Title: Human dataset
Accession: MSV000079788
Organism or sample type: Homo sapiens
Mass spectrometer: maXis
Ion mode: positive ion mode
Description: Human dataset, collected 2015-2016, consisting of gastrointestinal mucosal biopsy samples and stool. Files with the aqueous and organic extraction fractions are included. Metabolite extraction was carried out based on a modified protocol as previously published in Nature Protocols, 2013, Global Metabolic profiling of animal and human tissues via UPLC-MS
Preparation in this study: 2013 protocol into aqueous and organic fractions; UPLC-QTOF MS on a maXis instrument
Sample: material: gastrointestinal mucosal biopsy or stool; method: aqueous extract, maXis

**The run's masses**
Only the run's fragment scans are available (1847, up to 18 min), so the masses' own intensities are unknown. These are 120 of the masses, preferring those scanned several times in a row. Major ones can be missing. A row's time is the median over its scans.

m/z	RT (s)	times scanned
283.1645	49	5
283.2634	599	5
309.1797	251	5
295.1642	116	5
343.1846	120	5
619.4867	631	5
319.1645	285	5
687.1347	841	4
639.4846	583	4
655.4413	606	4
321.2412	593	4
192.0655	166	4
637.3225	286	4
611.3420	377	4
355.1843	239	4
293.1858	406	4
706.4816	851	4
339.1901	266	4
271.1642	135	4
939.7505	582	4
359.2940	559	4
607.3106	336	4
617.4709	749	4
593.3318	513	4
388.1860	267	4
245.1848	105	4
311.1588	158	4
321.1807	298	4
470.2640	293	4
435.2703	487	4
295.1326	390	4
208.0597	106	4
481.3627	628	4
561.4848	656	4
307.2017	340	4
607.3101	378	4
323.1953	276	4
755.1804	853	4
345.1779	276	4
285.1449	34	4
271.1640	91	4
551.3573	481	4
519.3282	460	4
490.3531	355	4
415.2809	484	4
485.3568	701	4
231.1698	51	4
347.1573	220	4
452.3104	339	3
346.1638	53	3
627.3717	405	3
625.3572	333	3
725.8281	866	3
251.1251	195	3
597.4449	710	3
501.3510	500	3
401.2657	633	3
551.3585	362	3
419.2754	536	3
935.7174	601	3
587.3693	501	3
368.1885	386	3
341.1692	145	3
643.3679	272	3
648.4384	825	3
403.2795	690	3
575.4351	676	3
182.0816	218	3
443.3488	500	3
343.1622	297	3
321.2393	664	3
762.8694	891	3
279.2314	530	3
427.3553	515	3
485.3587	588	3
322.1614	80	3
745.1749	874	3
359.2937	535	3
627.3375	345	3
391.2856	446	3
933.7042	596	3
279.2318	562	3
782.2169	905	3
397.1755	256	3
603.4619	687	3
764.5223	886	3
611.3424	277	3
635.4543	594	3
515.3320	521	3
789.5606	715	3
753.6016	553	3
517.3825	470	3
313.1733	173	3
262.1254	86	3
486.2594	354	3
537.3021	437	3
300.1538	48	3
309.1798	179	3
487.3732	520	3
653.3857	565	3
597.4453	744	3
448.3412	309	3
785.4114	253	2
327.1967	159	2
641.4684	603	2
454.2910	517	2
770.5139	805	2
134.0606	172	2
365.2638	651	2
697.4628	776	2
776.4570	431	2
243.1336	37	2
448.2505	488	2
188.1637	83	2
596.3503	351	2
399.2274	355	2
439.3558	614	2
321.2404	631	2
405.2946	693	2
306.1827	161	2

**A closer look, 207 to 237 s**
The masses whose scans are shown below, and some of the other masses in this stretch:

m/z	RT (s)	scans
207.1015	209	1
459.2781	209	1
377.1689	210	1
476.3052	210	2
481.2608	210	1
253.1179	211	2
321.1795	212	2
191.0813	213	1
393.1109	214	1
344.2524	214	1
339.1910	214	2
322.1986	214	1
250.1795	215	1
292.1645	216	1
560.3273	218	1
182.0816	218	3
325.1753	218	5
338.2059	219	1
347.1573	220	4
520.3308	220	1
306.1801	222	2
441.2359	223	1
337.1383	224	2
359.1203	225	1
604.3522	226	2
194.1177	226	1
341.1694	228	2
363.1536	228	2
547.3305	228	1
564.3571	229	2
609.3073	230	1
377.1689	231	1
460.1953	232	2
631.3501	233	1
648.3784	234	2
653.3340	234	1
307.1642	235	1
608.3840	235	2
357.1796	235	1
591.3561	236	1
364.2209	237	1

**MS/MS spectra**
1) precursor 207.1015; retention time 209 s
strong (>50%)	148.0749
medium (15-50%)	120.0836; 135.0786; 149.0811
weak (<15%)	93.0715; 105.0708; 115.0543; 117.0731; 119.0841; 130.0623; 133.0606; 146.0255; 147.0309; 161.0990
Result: Best ion formula, uncertain: C12H15O3+. Much of the strong signal is not assigned to this ion.

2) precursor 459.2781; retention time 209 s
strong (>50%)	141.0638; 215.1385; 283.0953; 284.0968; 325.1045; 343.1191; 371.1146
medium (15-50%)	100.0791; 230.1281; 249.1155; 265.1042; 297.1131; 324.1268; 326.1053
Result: Best ion formula, uncertain: C20H43O11+. This scan alone may not settle the call. Much of the strong signal is not assigned to this ion.

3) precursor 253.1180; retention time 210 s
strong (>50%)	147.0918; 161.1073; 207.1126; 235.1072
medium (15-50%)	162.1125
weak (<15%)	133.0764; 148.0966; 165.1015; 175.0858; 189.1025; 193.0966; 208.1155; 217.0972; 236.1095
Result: C12H17N2O4+; most likely C12H16N2O4 as [M+H]+. No structure assigned. Estimated probability 1.00. Class: Diazines.
Structure candidates for C12H16N2O4 [M+H]+, most likely first: 3-ethyl-2,5-pyrazinedipropanoic acid, CCc1nc(CCC(=O)O)cnc1CCC(=O)O: 0.43; Cc1nc(CCC(=O)O)c(C)nc1CCC(=O)O: 0.11; O=C(O)CCCc1cnc(CCCC(=O)O)cn1 (in silico): 0.03; not listed: 0.43
Annotated peaks: 133.0764 = C8H9N2+; 147.0918 = C9H11N2+; 161.1073 = C10H13N2+ (loss of C2H4O4); 165.1015 = C9H13N2O+ (loss of C3H4O3); 175.0858 = C10H11N2O+ (loss of C2H6O3); 189.1025 = C11H13N2O+ (loss of CH2O2 + H2O); 193.0966 = C10H13N2O2+ (loss of C2H4O2); 207.1126 = C11H15N2O2+ (loss of CH2O2); 217.0972 = C12H13N2O2+ (loss of 2 H2O); 235.1072 = C12H15N2O3+ (loss of H2O)

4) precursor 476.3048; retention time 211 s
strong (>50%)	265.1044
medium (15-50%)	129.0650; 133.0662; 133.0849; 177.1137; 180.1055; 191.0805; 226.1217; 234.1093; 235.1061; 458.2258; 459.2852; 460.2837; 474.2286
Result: Best ion formula, uncertain: C20H46NO11+. This scan alone may not settle the call. Much of the strong signal is not assigned to this ion.

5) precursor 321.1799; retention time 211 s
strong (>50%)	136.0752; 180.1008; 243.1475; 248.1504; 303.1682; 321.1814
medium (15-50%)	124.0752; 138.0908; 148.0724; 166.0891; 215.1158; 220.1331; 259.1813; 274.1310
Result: C17H25N2O4+; most likely C17H24N2O4 as [M+H]+. No structure assigned. Estimated probability 0.70.
Annotated peaks: 124.0752 = C7H10NO+; 136.0752 = C8H10NO+; 138.0908 = C8H12NO+; 180.1008 = C10H14NO2+; 220.1331 = C13H18NO2+; 243.1475 = C15H19N2O+ (loss of C2H6O3); 248.1504 = C14H20N2O2+•; 259.1813 = C16H23N2O+ (loss of CH2O3); 274.1310 = C15H18N2O3+•; 303.1682 = C17H23N2O3+ (loss of H2O); 321.1814 = precursor

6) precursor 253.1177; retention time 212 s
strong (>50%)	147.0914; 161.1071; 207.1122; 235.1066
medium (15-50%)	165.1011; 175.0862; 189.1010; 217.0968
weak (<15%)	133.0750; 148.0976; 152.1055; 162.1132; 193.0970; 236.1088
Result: C12H17N2O4+; most likely C12H16N2O4 as [M+H]+. No structure assigned. Estimated probability 0.98. Class: Diazines.
Structure candidates for C12H16N2O4 [M+H]+, most likely first: 3-ethyl-2,5-pyrazinedipropanoic acid, CCc1nc(CCC(=O)O)cnc1CCC(=O)O: 0.43; Cc1nc(CCC(=O)O)c(C)nc1CCC(=O)O: 0.11; O=C(O)CCCc1cnc(CCCC(=O)O)cn1 (in silico): 0.03; not listed: 0.43
Annotated peaks: 133.0750 = C8H9N2+; 147.0914 = C9H11N2+; 161.1071 = C10H13N2+ (loss of C2H4O4); 165.1011 = C9H13N2O+ (loss of C3H4O3); 175.0862 = C10H11N2O+ (loss of C2H6O3); 189.1010 = C11H13N2O+ (loss of CH2O2 + H2O); 193.0970 = C10H13N2O2+ (loss of C2H4O2); 207.1122 = C11H15N2O2+ (loss of CH2O2); 217.0968 = C12H13N2O2+ (loss of 2 H2O); 235.1066 = C12H15N2O3+ (loss of H2O)

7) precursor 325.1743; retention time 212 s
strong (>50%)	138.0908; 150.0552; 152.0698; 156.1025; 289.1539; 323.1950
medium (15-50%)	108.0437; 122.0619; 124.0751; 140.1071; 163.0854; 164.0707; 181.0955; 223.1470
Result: Best ion formula, uncertain: C16H25N2O5+. This spectrum alone may not be enough to confirm it. Estimated probability 0.71.
Annotated peaks: 108.0437 = C6H6NO+; 124.0751 = C7H10NO+; 138.0908 = C8H12NO+; 140.1071 = C8H14NO+; 150.0552 = C8H8NO2+; 152.0698 = C8H10NO2+; 156.1025 = C8H14NO2+; 163.0854 = C9H11N2O+; 164.0707 = C9H10NO2+; 289.1539 = C16H21N2O3+ (loss of 2 H2O)

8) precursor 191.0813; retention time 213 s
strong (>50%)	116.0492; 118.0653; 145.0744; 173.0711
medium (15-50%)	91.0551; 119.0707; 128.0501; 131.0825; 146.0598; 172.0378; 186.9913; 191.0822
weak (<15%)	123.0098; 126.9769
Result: C10H11N2O2+; most likely C10H10N2O2 as [M+H]+. No structure assigned. Estimated probability 0.90.
Annotated peaks: 91.0551 = C7H7+; 116.0492 = C8H6N+ (loss of C2H5NO2); 118.0653 = C8H8N+ (loss of C2H3NO2); 128.0501 = C9H6N+ (loss of CH5NO2); 146.0598 = C9H8NO+ (loss of CH3NO); 173.0711 = C10H9N2O+ (loss of H2O); 191.0822 = precursor

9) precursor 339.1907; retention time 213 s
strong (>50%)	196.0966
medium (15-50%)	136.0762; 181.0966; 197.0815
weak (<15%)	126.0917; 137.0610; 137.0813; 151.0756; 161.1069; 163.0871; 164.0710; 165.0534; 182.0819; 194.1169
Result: Formula candidates: C17H27N2O5+ 0.48.

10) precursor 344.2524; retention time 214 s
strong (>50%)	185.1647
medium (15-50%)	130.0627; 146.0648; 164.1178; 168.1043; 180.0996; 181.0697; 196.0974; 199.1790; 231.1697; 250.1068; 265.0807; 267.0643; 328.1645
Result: Best ion formula, uncertain: C17H34N3O4+. This scan alone may not settle the call. Much of the strong signal is not assigned to this ion.

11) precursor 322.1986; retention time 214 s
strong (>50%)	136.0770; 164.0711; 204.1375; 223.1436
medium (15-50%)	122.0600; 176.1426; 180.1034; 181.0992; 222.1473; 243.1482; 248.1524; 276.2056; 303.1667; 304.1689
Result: C18H28NO4+; most likely C18H27NO4 as [M+H]+. No structure assigned. This scan alone may not settle the call. Estimated probability 0.75.
Annotated peaks: 122.0600 = C7H8NO+; 136.0770 = C8H10NO+; 164.0711 = C9H10NO2+; 176.1426 = C12H18N+; 180.1034 = C10H14NO2+; 204.1375 = C13H18NO+; 222.1473 = C13H20NO2+; 304.1689 = C18H24O4+•

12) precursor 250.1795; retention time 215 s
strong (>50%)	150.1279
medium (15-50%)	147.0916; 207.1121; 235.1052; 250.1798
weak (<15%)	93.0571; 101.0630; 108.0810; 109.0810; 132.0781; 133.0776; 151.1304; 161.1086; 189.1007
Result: Ion formula C15H24NO2+; adduct and structure open. Estimated probability 0.95.
Structure candidates for C15H23NO2 [M+H]+, most likely first: N-(4-butylphenyl)-5-hydroxypentanamide, CCCCc1ccc(NC(=O)CCCCO)cc1: 0.34; not listed: 0.66
Annotated peaks: 93.0571 = C6H7N+•; 108.0810 = C7H10N+; 150.1279 = C10H16N+; 250.1798 = precursor

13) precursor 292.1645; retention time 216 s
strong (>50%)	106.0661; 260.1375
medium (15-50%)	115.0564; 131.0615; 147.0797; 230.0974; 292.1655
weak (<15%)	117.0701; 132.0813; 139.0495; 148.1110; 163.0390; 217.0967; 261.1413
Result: Best ion formula, uncertain: C15H22N3O3+. Estimated probability 0.51.
Annotated peaks: 106.0661 = C7H8N+; 117.0701 = C9H9+; 131.0615 = C8H7N2+; 132.0813 = C9H10N+; 139.0495 = C6H7N2O2+; 147.0797 = C10H11O+; 148.1110 = C10H14N+; 163.0390 = C9H7O3+; 217.0967 = C12H13N2O2+ (loss of C3H9NO); 260.1375 = C14H18N3O2+ (loss of CH4O); 292.1655 = precursor

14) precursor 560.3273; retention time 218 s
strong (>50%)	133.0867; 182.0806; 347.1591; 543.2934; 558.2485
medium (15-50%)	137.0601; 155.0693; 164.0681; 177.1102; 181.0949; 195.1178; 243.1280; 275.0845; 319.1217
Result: Small ions: 133.0867 C6H13O3+.

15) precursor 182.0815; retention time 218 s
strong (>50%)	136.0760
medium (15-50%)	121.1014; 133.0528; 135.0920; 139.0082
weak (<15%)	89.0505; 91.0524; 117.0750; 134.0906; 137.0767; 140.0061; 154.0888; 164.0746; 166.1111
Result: C9H12NO3+; most likely C9H11NO3 as [M+H]+. No structure assigned.

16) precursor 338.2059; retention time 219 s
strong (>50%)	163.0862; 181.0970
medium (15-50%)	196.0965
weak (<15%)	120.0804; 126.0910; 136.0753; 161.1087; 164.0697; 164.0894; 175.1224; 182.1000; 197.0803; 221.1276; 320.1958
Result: Best ion formula, uncertain: C17H28N3O4+. Estimated probability 0.69.
Annotated peaks: 120.0804 = C8H10N+; 126.0910 = C7H12NO+; 136.0753 = C8H10NO+; 161.1087 = C10H13N2+; 163.0862 = C9H11N2O+; 164.0697 = C9H10NO2+; 175.1224 = C11H15N2+; 181.0970 = C9H13N2O2+; 196.0965 = C10H14NO3+; 197.0803 = C10H13O4+; 221.1276 = C12H17N2O2+; 320.1958 = C17H26N3O3+ (loss of H2O)

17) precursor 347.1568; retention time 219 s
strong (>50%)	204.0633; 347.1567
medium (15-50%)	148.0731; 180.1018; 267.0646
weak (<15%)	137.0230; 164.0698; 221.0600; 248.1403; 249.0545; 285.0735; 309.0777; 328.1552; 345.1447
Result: Unknown.

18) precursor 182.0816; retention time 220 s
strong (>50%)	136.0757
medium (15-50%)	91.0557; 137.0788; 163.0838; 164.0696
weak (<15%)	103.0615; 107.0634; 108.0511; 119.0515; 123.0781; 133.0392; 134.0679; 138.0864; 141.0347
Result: C9H12NO3+; most likely C9H11NO3 as [M+H]+. No structure assigned. Estimated probability 0.93.
Annotated peaks: 136.0757 = C8H10NO+ (loss of CH2O2); 164.0696 = C9H10NO2+ (loss of H2O)

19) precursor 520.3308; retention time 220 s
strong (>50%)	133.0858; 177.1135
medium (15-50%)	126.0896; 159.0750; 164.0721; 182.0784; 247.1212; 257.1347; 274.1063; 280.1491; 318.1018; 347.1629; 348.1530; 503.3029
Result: Best ion formula, uncertain: C22H50NO12+.

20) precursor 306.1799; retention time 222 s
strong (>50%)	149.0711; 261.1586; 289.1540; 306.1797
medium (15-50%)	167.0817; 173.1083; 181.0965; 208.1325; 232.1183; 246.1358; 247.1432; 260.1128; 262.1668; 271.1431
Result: Best ion formula, uncertain: C16H24N3O3+. Estimated probability 0.86.
Annotated peaks: 149.0711 = C8H9N2O+; 167.0817 = C8H11N2O2+; 173.1083 = C11H13N2+; 181.0965 = C9H13N2O2+; 208.1325 = C12H18NO2+ (loss of C4H6N2O); 246.1358 = C14H18N2O2+•; 247.1432 = C14H19N2O2+ (loss of C2H5NO); 261.1586 = C15H21N2O2+ (loss of CH3NO); 262.1668 = C15H22N2O2+•; 271.1431 = C16H19N2O2+ (loss of H2O + NH3); 289.1540 = C16H21N2O3+ (loss of NH3); 306.1797 = precursor

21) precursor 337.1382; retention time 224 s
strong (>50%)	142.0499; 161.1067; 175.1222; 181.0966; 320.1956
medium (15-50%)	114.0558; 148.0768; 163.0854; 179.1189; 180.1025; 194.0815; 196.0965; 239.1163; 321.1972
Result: Losses from the precursor: C6H8O6 to 161.1067. Small ions: 142.0499 C6H8NO3+, 114.0558 C5H8NO2+.

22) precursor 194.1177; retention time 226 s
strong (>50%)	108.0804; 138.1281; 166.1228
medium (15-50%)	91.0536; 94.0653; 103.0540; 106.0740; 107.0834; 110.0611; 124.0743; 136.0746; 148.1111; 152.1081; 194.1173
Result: Ion formula C11H16NO2+; adduct and structure open. Estimated probability 0.96.
Annotated peaks: 91.0536 = C7H7+; 94.0653 = C6H8N+; 103.0540 = C8H7+ (loss of C3H9NO2); 108.0804 = C7H10N+ (loss of C4H6O2); 110.0611 = C6H8NO+ (loss of C5H8O); 136.0746 = C8H10NO+ (loss of C3H6O); 138.1281 = C9H16N+ (loss of C2O2); 148.1111 = C10H14N+ (loss of CH2O2); 152.1081 = C9H14NO+ (loss of C2H2O); 166.1228 = C10H16NO+ (loss of CO); 194.1173 = precursor

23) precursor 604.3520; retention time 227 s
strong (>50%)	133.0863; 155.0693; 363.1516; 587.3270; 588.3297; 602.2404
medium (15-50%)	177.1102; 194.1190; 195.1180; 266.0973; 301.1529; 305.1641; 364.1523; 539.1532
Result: Best ion formula, uncertain: C26H54NO14+. This scan alone may not settle the call. Estimated probability 0.75.
Annotated peaks: 133.0863 = C6H13O3+; 155.0693 = C8H11O3+; 194.1190 = C11H16NO2+; 195.1180 = C15H15+; 266.0973 = C20H12N+; 301.1529 = C14H23NO6+•; 305.1641 = C17H23NO4+•; 363.1516 = C12H27O12+; 587.3270 = C26H51O14+ (loss of NH3)

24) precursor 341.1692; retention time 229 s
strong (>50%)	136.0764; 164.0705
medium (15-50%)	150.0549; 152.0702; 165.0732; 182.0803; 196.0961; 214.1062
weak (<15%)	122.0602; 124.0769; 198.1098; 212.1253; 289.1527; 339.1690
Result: Small ions: 136.0764 C8H10NO+, 124.0769 C7H10NO+.

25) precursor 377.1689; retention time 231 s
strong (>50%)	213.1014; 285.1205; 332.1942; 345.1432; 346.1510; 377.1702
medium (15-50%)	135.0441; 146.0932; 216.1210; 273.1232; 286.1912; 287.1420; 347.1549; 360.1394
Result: Losses from the precursor: CH4O to 345.1432.

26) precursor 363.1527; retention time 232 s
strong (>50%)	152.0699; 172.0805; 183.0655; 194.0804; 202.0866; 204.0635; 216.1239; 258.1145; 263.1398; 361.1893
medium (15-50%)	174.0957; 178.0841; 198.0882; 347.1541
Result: Best ion formula, uncertain: C18H23N2O6+. This scan alone may not settle the call. Estimated probability 0.73.
Annotated peaks: 152.0699 = C8H10NO2+; 183.0655 = C9H11O4+; 194.0804 = C10H12NO3+; 198.0882 = C10H14O4+•; 202.0866 = C12H12NO2+; 216.1239 = C10H18NO4+; 258.1145 = C15H16NO3+; 263.1398 = C14H19N2O3+

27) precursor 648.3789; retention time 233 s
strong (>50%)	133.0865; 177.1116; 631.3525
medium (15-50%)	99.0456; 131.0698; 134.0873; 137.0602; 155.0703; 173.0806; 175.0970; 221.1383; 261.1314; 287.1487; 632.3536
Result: C28H58NO15+; most likely C28H54O15 as [M+NH4]+. No structure assigned. Estimated probability 0.90.
Structure candidates for C28H54O15 [M+NH4]+, most likely first: OCCOCCOCCOCCOCCOCCOC1COC2C(OCCOCCOCCOCCOCCO)COC12 (in silico): 0.08; O=C(O)CCCCC(=O)OCCOCCOCCOCCOCCOCCOCCOCCOCCOCCOCCO: 0.05; not listed: 0.87
Annotated peaks: 131.0698 = C6H11O3+; 133.0865 = C6H13O3+; 137.0602 = C8H9O2+; 155.0703 = C8H11O3+; 173.0806 = C8H13O4+; 175.0970 = C8H15O4+; 177.1116 = C8H17O4+; 221.1383 = C10H21O5+; 261.1314 = C12H21O6+; 287.1487 = C14H23O6+; 631.3525 = C28H55O15+ (loss of NH3)

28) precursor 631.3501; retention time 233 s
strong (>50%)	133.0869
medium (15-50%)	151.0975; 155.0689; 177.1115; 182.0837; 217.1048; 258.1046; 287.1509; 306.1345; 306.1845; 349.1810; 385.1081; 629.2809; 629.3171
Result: Comes out with scan 27, and the two masses fit one molecule, C28H54O15, as [M+NH4]+ there and [M+H]+ here. That would make the ion C28H55O15+.

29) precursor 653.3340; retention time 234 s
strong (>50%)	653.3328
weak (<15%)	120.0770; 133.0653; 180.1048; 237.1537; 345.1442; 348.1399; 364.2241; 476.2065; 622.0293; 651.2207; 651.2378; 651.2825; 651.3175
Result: Comes out with scan 27, and the two masses fit one molecule, C28H54O15, as [M+NH4]+ there and [M+Na]+ here. The ion is then C28H54NaO15+.

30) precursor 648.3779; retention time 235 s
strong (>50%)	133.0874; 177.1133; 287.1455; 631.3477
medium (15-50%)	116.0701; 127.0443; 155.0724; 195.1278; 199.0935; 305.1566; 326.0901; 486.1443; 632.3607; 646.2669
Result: Ion formula C28H58NO15+; adduct and structure open. This scan alone may not settle the call.

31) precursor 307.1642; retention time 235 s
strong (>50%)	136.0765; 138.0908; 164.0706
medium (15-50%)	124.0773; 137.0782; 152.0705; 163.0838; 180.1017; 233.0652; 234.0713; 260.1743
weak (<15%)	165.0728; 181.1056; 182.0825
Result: Best ion formula, uncertain: C16H23N2O4+. Estimated probability 0.58.
Annotated peaks: 136.0765 = C8H10NO+; 138.0908 = C8H12NO+; 152.0705 = C8H10NO2+; 164.0706 = C9H10NO2+; 180.1017 = C10H14NO2+; 182.0825 = C9H12NO3+

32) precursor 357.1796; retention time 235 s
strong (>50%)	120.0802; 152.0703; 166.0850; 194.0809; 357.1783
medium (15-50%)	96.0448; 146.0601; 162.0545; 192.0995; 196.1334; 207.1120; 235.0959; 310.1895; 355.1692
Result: Best ion formula, uncertain: C20H25N2O4+. This scan alone may not settle the call. Estimated probability 0.71.
Annotated peaks: 96.0448 = C5H6NO+; 120.0802 = C8H10N+; 146.0601 = C9H8NO+; 152.0703 = C8H10NO2+; 162.0545 = C9H8NO2+; 194.0809 = C10H12NO3+; 196.1334 = C11H18NO2+; 207.1120 = C11H15N2O2+; 235.0959 = C13H15O4+; 357.1783 = precursor

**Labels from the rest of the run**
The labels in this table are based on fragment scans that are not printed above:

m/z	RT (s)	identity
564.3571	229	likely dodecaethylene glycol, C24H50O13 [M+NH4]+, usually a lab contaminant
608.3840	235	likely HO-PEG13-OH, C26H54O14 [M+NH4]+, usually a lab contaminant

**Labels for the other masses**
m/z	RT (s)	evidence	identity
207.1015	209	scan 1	tentatively C12H15O3+ (the spectrum may be mixed)
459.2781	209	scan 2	tentatively C20H43O11+ (the spectrum may be mixed)
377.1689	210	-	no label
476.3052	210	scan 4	tentatively C20H46NO11+ (the spectrum may be mixed), in a PEG-type series, so probably a contaminant
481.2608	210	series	probably an ethoxylated polymer, in a series with steps of C2H4O
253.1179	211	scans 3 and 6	probably C12H16N2O4 [M+H]+
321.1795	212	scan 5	probably C17H24N2O4 [M+H]+
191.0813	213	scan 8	probably C10H10N2O2 [M+H]+
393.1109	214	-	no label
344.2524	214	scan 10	tentatively C17H34N3O4+ (the spectrum may be mixed)
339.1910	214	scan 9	no label
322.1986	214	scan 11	probably C18H27NO4 [M+H]+
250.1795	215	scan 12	C15H24NO2+
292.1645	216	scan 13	tentatively C15H22N3O3+
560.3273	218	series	probably an ethoxylated polymer, in a series with steps of C2H4O
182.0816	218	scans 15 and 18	probably C9H11NO3 [M+H]+
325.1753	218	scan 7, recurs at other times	tentatively C16H25N2O5+ (perhaps background, or a peak's tail)
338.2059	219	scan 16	tentatively C17H28N3O4+
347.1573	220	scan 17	no label
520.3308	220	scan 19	tentatively C22H50NO12+, in a PEG-type series, so probably a contaminant
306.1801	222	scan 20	tentatively C16H24N3O3+
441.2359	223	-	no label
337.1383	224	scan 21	no label
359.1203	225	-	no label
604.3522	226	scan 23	tentatively C26H54NO14+, in a PEG-type series, so probably a contaminant
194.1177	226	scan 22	C11H16NO2+
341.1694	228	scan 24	no label
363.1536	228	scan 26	tentatively C18H23N2O6+
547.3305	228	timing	probably [M+H]+ of the molecule that gives 564.3571 (likely dodecaethylene glycol), usually a lab contaminant
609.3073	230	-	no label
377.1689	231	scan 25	no label
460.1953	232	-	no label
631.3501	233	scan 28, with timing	probably [M+H]+ of the molecule that gives 648.3784 (C28H54O15), in a PEG-type series, so probably a contaminant
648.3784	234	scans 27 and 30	probably C28H54O15 [M+NH4]+, in a PEG-type series, so probably a contaminant
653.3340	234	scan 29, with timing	probably [M+Na]+ of the molecule that gives 648.3784 (C28H54O15), in a PEG-type series, so probably a contaminant
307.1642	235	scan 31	tentatively C16H23N2O4+
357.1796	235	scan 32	tentatively C20H25N2O4+
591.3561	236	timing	probably [M+H]+ of the molecule that gives 608.3840 (likely HO-PEG13-OH), usually a lab contaminant
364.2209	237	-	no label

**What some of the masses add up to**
- At 229 s, 2 masses probably come from one molecule, likely dodecaethylene glycol (C24H50O13), usually a lab contaminant: 564.3571 [M+NH4]+ and 547.3305 [M+H]+.
- At 234 s, 3 masses probably come from one molecule, C28H54O15, in a PEG-type series, so probably a contaminant: 648.3784 [M+NH4]+, 631.3501 [M+H]+ and 653.3340 [M+Na]+.
- At 235 s, 2 masses probably come from one molecule, likely HO-PEG13-OH (C26H54O14), usually a lab contaminant: 608.3840 [M+NH4]+ and 591.3561 [M+H]+.